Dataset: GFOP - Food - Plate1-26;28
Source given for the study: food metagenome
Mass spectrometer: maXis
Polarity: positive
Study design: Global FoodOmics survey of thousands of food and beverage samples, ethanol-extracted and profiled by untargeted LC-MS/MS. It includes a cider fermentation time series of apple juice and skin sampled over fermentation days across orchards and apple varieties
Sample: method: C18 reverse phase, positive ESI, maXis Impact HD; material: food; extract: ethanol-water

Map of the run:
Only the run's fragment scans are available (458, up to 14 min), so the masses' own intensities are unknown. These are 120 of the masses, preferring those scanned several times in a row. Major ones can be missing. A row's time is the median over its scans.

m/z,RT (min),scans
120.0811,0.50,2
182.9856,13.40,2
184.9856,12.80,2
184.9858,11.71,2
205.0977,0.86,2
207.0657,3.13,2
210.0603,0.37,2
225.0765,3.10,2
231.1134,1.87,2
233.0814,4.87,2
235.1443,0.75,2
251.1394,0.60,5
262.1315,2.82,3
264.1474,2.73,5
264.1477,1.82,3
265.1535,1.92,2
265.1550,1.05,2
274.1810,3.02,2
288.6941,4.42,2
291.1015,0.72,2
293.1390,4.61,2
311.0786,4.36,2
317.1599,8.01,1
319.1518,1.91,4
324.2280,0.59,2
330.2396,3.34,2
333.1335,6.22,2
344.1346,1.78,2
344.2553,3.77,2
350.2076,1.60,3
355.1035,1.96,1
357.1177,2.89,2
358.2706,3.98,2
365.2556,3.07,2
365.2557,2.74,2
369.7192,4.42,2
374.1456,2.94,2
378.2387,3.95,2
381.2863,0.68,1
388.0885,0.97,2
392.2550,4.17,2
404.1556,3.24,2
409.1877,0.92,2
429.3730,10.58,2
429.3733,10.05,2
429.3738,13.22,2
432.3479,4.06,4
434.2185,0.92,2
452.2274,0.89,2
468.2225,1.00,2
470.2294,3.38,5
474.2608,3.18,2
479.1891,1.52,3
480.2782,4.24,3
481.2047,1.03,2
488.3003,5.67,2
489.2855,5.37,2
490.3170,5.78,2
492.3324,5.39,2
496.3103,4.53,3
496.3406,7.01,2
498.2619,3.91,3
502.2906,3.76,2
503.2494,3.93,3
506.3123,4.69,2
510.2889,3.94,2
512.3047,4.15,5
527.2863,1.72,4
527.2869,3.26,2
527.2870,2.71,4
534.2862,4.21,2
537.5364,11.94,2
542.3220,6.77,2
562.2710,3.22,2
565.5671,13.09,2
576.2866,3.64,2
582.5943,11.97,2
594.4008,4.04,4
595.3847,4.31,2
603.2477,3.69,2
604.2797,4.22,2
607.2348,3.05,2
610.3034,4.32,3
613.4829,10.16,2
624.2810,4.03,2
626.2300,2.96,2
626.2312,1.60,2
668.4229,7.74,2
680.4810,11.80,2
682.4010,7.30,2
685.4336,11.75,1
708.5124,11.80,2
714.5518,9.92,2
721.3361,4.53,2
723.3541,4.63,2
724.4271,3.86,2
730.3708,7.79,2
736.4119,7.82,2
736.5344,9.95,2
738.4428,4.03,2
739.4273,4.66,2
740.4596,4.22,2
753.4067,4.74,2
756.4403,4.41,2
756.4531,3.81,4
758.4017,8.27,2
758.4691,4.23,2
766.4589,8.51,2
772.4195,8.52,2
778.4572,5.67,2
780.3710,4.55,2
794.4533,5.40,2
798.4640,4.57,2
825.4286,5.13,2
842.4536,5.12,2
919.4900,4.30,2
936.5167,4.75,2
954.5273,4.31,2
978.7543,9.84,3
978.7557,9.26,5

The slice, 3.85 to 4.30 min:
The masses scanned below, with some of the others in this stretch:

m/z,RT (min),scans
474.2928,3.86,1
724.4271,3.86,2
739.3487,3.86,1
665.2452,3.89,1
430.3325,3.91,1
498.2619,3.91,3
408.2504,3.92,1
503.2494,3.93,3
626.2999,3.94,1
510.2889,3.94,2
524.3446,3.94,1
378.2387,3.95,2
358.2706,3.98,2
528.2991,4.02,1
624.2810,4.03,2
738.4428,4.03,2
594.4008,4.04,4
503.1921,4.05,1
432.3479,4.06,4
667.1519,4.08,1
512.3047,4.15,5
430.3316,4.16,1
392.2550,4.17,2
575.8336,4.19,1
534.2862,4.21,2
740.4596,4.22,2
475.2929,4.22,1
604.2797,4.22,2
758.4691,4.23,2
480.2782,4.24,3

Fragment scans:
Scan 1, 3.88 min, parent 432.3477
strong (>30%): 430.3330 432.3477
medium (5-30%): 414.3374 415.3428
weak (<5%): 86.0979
Ion C27H46NO3+, likely [M+H]+ of C27H45NO3; structure open.

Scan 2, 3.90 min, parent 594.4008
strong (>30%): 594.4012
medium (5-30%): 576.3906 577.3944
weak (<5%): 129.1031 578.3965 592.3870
Ion C33H56NO8+, likely [M+H]+ of C33H55NO8; structure open. A better scan would help confirm this. Confidence 0.87.
Assigned peaks: 576.3906 C33H54NO7+ (H2O lost); 594.4012 C33H56NO8+ (precursor)
Structure candidates for C33H55NO8 [M+H]+, most likely first: 0.16 CC1CNC2(OC3CC4C5CCC6CC(OC7OC(CO)C(O)C(O)C7O)CCC6(C)C5CCC4(C)C3C2C)C(O)C1 (in silico); 0.84 not listed

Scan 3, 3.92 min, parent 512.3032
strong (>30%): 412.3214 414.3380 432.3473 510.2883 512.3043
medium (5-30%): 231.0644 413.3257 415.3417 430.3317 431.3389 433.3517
Ion C27H46NO6S+, likely [M+H]+ of C27H45NO6S; structure open. Confidence 0.82. Class: Steroids and steroid derivatives.
Assigned peaks: 412.3214 C27H42NO2+; 414.3380 C27H44NO2+ (H2O4S lost); 430.3317 C27H44NO3+ (H2O3S lost); 432.3473 C27H46NO3+ (SO3 lost); 512.3043 C27H46NO6S+ (precursor)

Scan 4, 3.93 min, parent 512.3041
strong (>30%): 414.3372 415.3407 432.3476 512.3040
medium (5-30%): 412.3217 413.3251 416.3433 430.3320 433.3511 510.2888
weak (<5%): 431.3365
Ion C27H46NO6S+, likely [M+H]+ of C27H45NO6S; structure open. Confidence 0.82.
Assigned peaks: 412.3217 C27H42NO2+; 414.3372 C27H44NO2+ (H2O4S lost); 430.3320 C27H44NO3+ (H2O3S lost); 432.3476 C27H46NO3+ (SO3 lost); 512.3040 C27H46NO6S+ (precursor)

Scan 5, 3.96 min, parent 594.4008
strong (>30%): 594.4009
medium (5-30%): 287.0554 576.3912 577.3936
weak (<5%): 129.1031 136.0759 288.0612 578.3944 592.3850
Ion C33H56NO8+, likely [M+H]+ of C33H55NO8; structure open. Confidence 0.86. Class: Steroids and steroid derivatives. A better scan would help confirm this.
Assigned peaks: 136.0759 C8H10NO+; 287.0554 C15H11O6+; 576.3912 C33H54NO7+ (H2O lost); 594.4009 C33H56NO8+ (precursor)
Structure candidates for C33H55NO8 [M+H]+, most likely first: 0.16 CC1CNC2(OC3CC4C5CCC6CC(OC7OC(CO)C(O)C(O)C7O)CCC6(C)C5CCC4(C)C3C2C)C(O)C1 (in silico); 0.84 not listed

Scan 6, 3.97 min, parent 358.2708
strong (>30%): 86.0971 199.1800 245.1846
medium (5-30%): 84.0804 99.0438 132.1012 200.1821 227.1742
Ion C18H36N3O4+, likely [M+H]+ of C18H35N3O4; structure open. A better scan would help confirm this. Confidence 0.92.
Assigned peaks: 84.0804 C5H10N+; 86.0971 C5H12N+; 99.0438 C5H7O2+
Structure candidates for C18H35N3O4 [M+H]+, most likely first: 0.12 Leu-leu-leu, CC(C)CC(N)C(=O)NC(CC(C)C)C(=O)NC(CC(C)C)C(=O)O; 0.03 Leu-Leu-Ile, CCC(C)C(NC(=O)C(CC(C)C)NC(=O)C(N)CC(C)C)C(=O)O; 0.03 Ile-Ile-Ile, CCC(C)C(N)C(=O)NC(C(=O)NC(C(=O)O)C(C)CC)C(C)CC; 0.82 not listed

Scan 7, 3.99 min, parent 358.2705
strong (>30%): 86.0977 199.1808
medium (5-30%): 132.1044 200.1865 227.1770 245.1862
Ion C18H36N3O4+, likely [M+H]+ of C18H35N3O4; structure open. A better scan would help confirm this. Confidence 0.92.
Assigned peaks: 86.0977 C5H12N+; 199.1808 C11H23N2O+ (C7H13NO3 lost); 227.1770 C12H23N2O2+ (C6H13NO2 lost); 245.1862 C12H25N2O3+ (C6H11NO lost)
Structure candidates for C18H35N3O4 [M+H]+, most likely first: 0.12 Leu-leu-leu, CC(C)CC(N)C(=O)NC(CC(C)C)C(=O)NC(CC(C)C)C(=O)O; 0.03 Leu-Leu-Ile, CCC(C)C(NC(=O)C(CC(C)C)NC(=O)C(N)CC(C)C)C(=O)O; 0.03 Ile-Ile-Ile, CCC(C)C(N)C(=O)NC(C(=O)NC(C(=O)O)C(C)CC)C(C)CC; 0.82 not listed

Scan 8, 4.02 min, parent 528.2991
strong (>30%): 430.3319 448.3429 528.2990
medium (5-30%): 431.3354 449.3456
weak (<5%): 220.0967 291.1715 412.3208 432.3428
Ion C27H46NO7S+, likely [M+H]+ of C27H45NO7S; structure open. Confidence 0.86. Class: Steroids and steroid derivatives.
Assigned peaks: 220.0967 C12H14NO3+; 430.3319 C27H44NO3+ (H2O4S lost); 448.3429 C27H46NO4+ (SO3 lost); 528.2990 C27H46NO7S+ (precursor)

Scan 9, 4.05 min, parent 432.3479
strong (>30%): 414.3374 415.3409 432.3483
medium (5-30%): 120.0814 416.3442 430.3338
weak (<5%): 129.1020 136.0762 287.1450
Ion formula C27H46NO3+; adduct and structure open. A better scan would help confirm this. Confidence 0.92.
Assigned peaks: 120.0814 C8H10N+; 136.0762 C8H10NO+; 414.3374 C27H44NO2+ (H2O lost); 432.3483 C27H46NO3+ (precursor)

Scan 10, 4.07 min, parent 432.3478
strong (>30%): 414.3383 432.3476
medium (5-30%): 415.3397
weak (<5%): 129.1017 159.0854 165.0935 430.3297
Ion formula C27H46NO3+; adduct and structure open. Confidence 0.94.
Assigned peaks: 414.3383 C27H44NO2+ (H2O lost); 432.3476 C27H46NO3+ (precursor)

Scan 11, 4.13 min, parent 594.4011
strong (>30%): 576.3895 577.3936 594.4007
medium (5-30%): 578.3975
Best ion formula, uncertain: C33H56NO8+. Confidence 0.77. Class: Steroids and steroid derivatives.
Assigned peaks: 576.3895 C33H54NO7+ (H2O lost); 594.4007 C33H56NO8+ (precursor)

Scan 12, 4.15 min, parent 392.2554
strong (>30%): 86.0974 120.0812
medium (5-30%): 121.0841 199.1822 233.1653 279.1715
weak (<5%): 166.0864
[M+H]+ of C21H33N3O4; a weak lead is Phe-Leu-Ile, CCC(C)C(NC(=O)C(CC(C)C)NC(=O)C(N)Cc1ccccc1)C(=O)O or something close to it. Confidence 0.52. Class: Polypeptides.
Assigned peaks: 86.0974 C5H12N+; 120.0812 C8H10N+; 166.0864 C9H12NO2+; 199.1822 C11H23N2O+ (C10H11NO3 lost); 233.1653 C14H21N2O+ (C7H13NO3 lost); 279.1715 C15H23N2O3+ (C6H11NO lost)

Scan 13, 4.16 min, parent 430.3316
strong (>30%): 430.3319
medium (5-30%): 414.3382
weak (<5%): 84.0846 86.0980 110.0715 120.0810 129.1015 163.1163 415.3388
Ion formula C27H44NO3+; adduct and structure open. Possibly formed in the source.

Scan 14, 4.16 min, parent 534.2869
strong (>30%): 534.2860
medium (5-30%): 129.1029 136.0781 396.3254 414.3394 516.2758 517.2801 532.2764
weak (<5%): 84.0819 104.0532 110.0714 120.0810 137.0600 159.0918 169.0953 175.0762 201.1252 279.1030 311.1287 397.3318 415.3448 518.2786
This mass peaks at the same time as that of scan 3, and the two masses fit one molecule, C27H45NO6S, as [M+H]+ there and [M+Na]+ here. So this ion is probably C27H45NNaO6S+.
Assigned peaks: 84.0819 C5H10N+; 104.0532 C4H10NS+; 120.0810 C8H10N+; 137.0600 C8H9O2+; 175.0762 C11H11O2+; 201.1252 C12H18NaO+; 311.1287 C14H24NaO4S+; 396.3254 C25H43NNaO+ (C2H2O5S lost); 516.2758 C27H43NNaO5S+ (H2O lost); 534.2860 C27H45NNaO6S+ (precursor)

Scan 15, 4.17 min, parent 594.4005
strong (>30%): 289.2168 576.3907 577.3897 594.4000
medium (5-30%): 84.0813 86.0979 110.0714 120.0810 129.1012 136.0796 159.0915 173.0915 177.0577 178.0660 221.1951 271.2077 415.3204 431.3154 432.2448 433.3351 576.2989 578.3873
Best ion formula, uncertain: C33H56NO8+. Confidence 0.53.
Assigned peaks: 84.0813 C5H10N+; 120.0810 C8H10N+; 177.0577 C13H7N+•; 178.0660 C13H8N+; 271.2077 C19H27O+; 289.2168 C19H29O2+; 415.3204 C27H43O3+ (C6H13NO5 lost); 431.3154 C27H43O4+ (C6H13NO4 lost); 576.3907 C33H54NO7+ (H2O lost); 594.4000 C33H56NO8+ (precursor)

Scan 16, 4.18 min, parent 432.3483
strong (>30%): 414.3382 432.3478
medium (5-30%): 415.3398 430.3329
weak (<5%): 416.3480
Ion formula C27H46NO3+; adduct and structure open. Confidence 1.00. Class: Steroids and steroid derivatives. Possibly formed in the source.
Assigned peaks: 414.3382 C27H44NO2+ (H2O lost); 432.3478 C27H46NO3+ (precursor)

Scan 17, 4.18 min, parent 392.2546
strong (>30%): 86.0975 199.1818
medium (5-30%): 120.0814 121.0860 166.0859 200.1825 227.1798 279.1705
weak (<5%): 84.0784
Ion C21H34N3O4+, likely [M+H]+ of C21H33N3O4; structure open. Confidence 0.98. Class: Polypeptides.
Assigned peaks: 86.0975 C5H12N+; 120.0814 C8H10N+; 199.1818 C11H23N2O+ (C10H11NO3 lost); 227.1798 C17H23+ (C4H11N3O4 lost); 279.1705 C15H23N2O3+ (C6H11NO lost)
Structure candidates for C21H33N3O4 [M+H]+, most likely first: 0.14 Leu-Leu-Phe, CC(C)CC(N)C(=O)NC(CC(C)C)C(=O)NC(Cc1ccccc1)C(=O)O; 0.05 Ile-Leu-Phe, CCC(C)C(N)C(=O)NC(CC(C)C)C(=O)NC(Cc1ccccc1)C(=O)O; 0.04 Ile-Ile-Phe, CCC(C)C(N)C(=O)NC(C(=O)NC(Cc1ccccc1)C(=O)O)C(C)CC; 0.03 Leu-Ile-Phe, CCC(C)C(NC(=O)C(N)CC(C)C)C(=O)NC(Cc1ccccc1)C(=O)O; 0.74 not listed

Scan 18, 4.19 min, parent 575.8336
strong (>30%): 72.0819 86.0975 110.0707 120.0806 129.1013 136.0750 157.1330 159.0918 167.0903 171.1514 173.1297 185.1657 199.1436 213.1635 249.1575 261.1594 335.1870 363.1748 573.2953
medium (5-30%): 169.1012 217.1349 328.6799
Low-mass fragments fit 169.1012 C13H13+, 159.0918 C10H11N2+, 120.0806 C8H10N+, 86.0975 C5H12N+, 72.0819 C4H10N+. No confident formula. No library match.

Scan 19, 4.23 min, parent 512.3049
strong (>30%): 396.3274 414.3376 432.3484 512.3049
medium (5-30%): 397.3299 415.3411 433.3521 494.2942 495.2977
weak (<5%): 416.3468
Ion C27H46NO6S+, likely [M+H]+ of C27H45NO6S; structure open. Confidence 0.95. Class: Steroids and steroid derivatives.
Assigned peaks: 414.3376 C27H44NO2+ (H2O4S lost); 432.3484 C27H46NO3+ (SO3 lost); 494.2942 C27H44NO5S+ (H2O lost); 512.3049 C27H46NO6S+ (precursor)
Structure candidates for C27H45NO6S [M+H]+, most likely first: 0.15 CC1CCC2N(C1)CC1C3CC4C(CC(O)C5CC(OS(=O)(=O)O)CCC54C)C3CCC1C2(C)O (in silico); 0.85 not listed

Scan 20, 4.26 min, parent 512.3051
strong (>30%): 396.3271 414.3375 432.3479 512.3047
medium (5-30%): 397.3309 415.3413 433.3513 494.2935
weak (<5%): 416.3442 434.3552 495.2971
Ion C27H46NO6S+, likely [M+H]+ of C27H45NO6S; structure open. Confidence 0.95.
Assigned peaks: 414.3375 C27H44NO2+ (H2O4S lost); 432.3479 C27H46NO3+ (SO3 lost); 494.2935 C27H44NO5S+ (H2O lost); 512.3047 C27H46NO6S+ (precursor)
Structure candidates for C27H45NO6S [M+H]+, most likely first: 0.15 CC1CCC2N(C1)CC1C3CC4C(CC(O)C5CC(OS(=O)(=O)O)CCC54C)C3CCC1C2(C)O (in silico); 0.85 not listed

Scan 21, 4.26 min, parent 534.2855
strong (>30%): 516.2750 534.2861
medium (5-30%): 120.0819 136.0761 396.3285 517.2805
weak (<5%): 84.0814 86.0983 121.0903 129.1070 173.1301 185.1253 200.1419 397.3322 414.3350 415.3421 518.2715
This mass peaks at the same time as that of scan 3, and the two masses fit one molecule, C27H45NO6S, as [M+H]+ there and [M+Na]+ here. So this ion is probably C27H45NNaO6S+.
Assigned peaks: 84.0814 C5H10N+; 120.0819 C8H10N+; 136.0761 C8H10NO+; 200.1419 C12H19NNa+; 414.3350 C25H45NNaO2+ (C2O4S lost); 516.2750 C27H43NNaO5S+ (H2O lost); 518.2715 C27H43NaO6S+•; 534.2861 C27H45NNaO6S+ (precursor)

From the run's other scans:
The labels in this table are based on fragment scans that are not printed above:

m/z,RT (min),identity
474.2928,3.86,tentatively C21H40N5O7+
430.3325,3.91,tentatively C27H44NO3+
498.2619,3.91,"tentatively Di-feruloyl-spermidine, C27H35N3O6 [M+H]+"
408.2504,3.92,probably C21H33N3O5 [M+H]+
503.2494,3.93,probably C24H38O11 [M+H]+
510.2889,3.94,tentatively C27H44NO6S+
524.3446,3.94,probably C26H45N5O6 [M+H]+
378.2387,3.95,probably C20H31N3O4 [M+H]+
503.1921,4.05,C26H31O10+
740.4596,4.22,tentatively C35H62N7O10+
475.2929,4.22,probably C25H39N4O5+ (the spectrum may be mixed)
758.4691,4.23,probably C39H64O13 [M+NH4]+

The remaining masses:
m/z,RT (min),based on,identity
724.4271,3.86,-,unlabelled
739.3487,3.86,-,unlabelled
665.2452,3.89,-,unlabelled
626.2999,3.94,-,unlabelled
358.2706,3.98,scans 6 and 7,probably C18H35N3O4 [M+H]+
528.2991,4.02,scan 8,probably C27H45NO7S [M+H]+
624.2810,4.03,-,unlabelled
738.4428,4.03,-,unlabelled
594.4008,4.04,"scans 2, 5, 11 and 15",probably C33H55NO8 [M+H]+
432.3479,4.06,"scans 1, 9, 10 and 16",probably C27H45NO3 [M+H]+
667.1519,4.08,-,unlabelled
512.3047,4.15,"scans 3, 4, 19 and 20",probably C27H45NO6S [M+H]+
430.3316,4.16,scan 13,probably C27H44NO3+
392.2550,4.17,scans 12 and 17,"tentatively Phe-Leu-Ile or an isomer, C21H33N3O4 [M+H]+"
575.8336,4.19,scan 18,unlabelled
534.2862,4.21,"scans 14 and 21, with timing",probably [M+Na]+ of the molecule that gives 512.3047 (C27H45NO6S)
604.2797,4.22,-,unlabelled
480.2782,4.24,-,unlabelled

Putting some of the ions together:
- At 4.15 min, 2 masses probably come from one molecule, C27H45NO6S: 512.3047 [M+H]+ and 534.2862 [M+Na]+.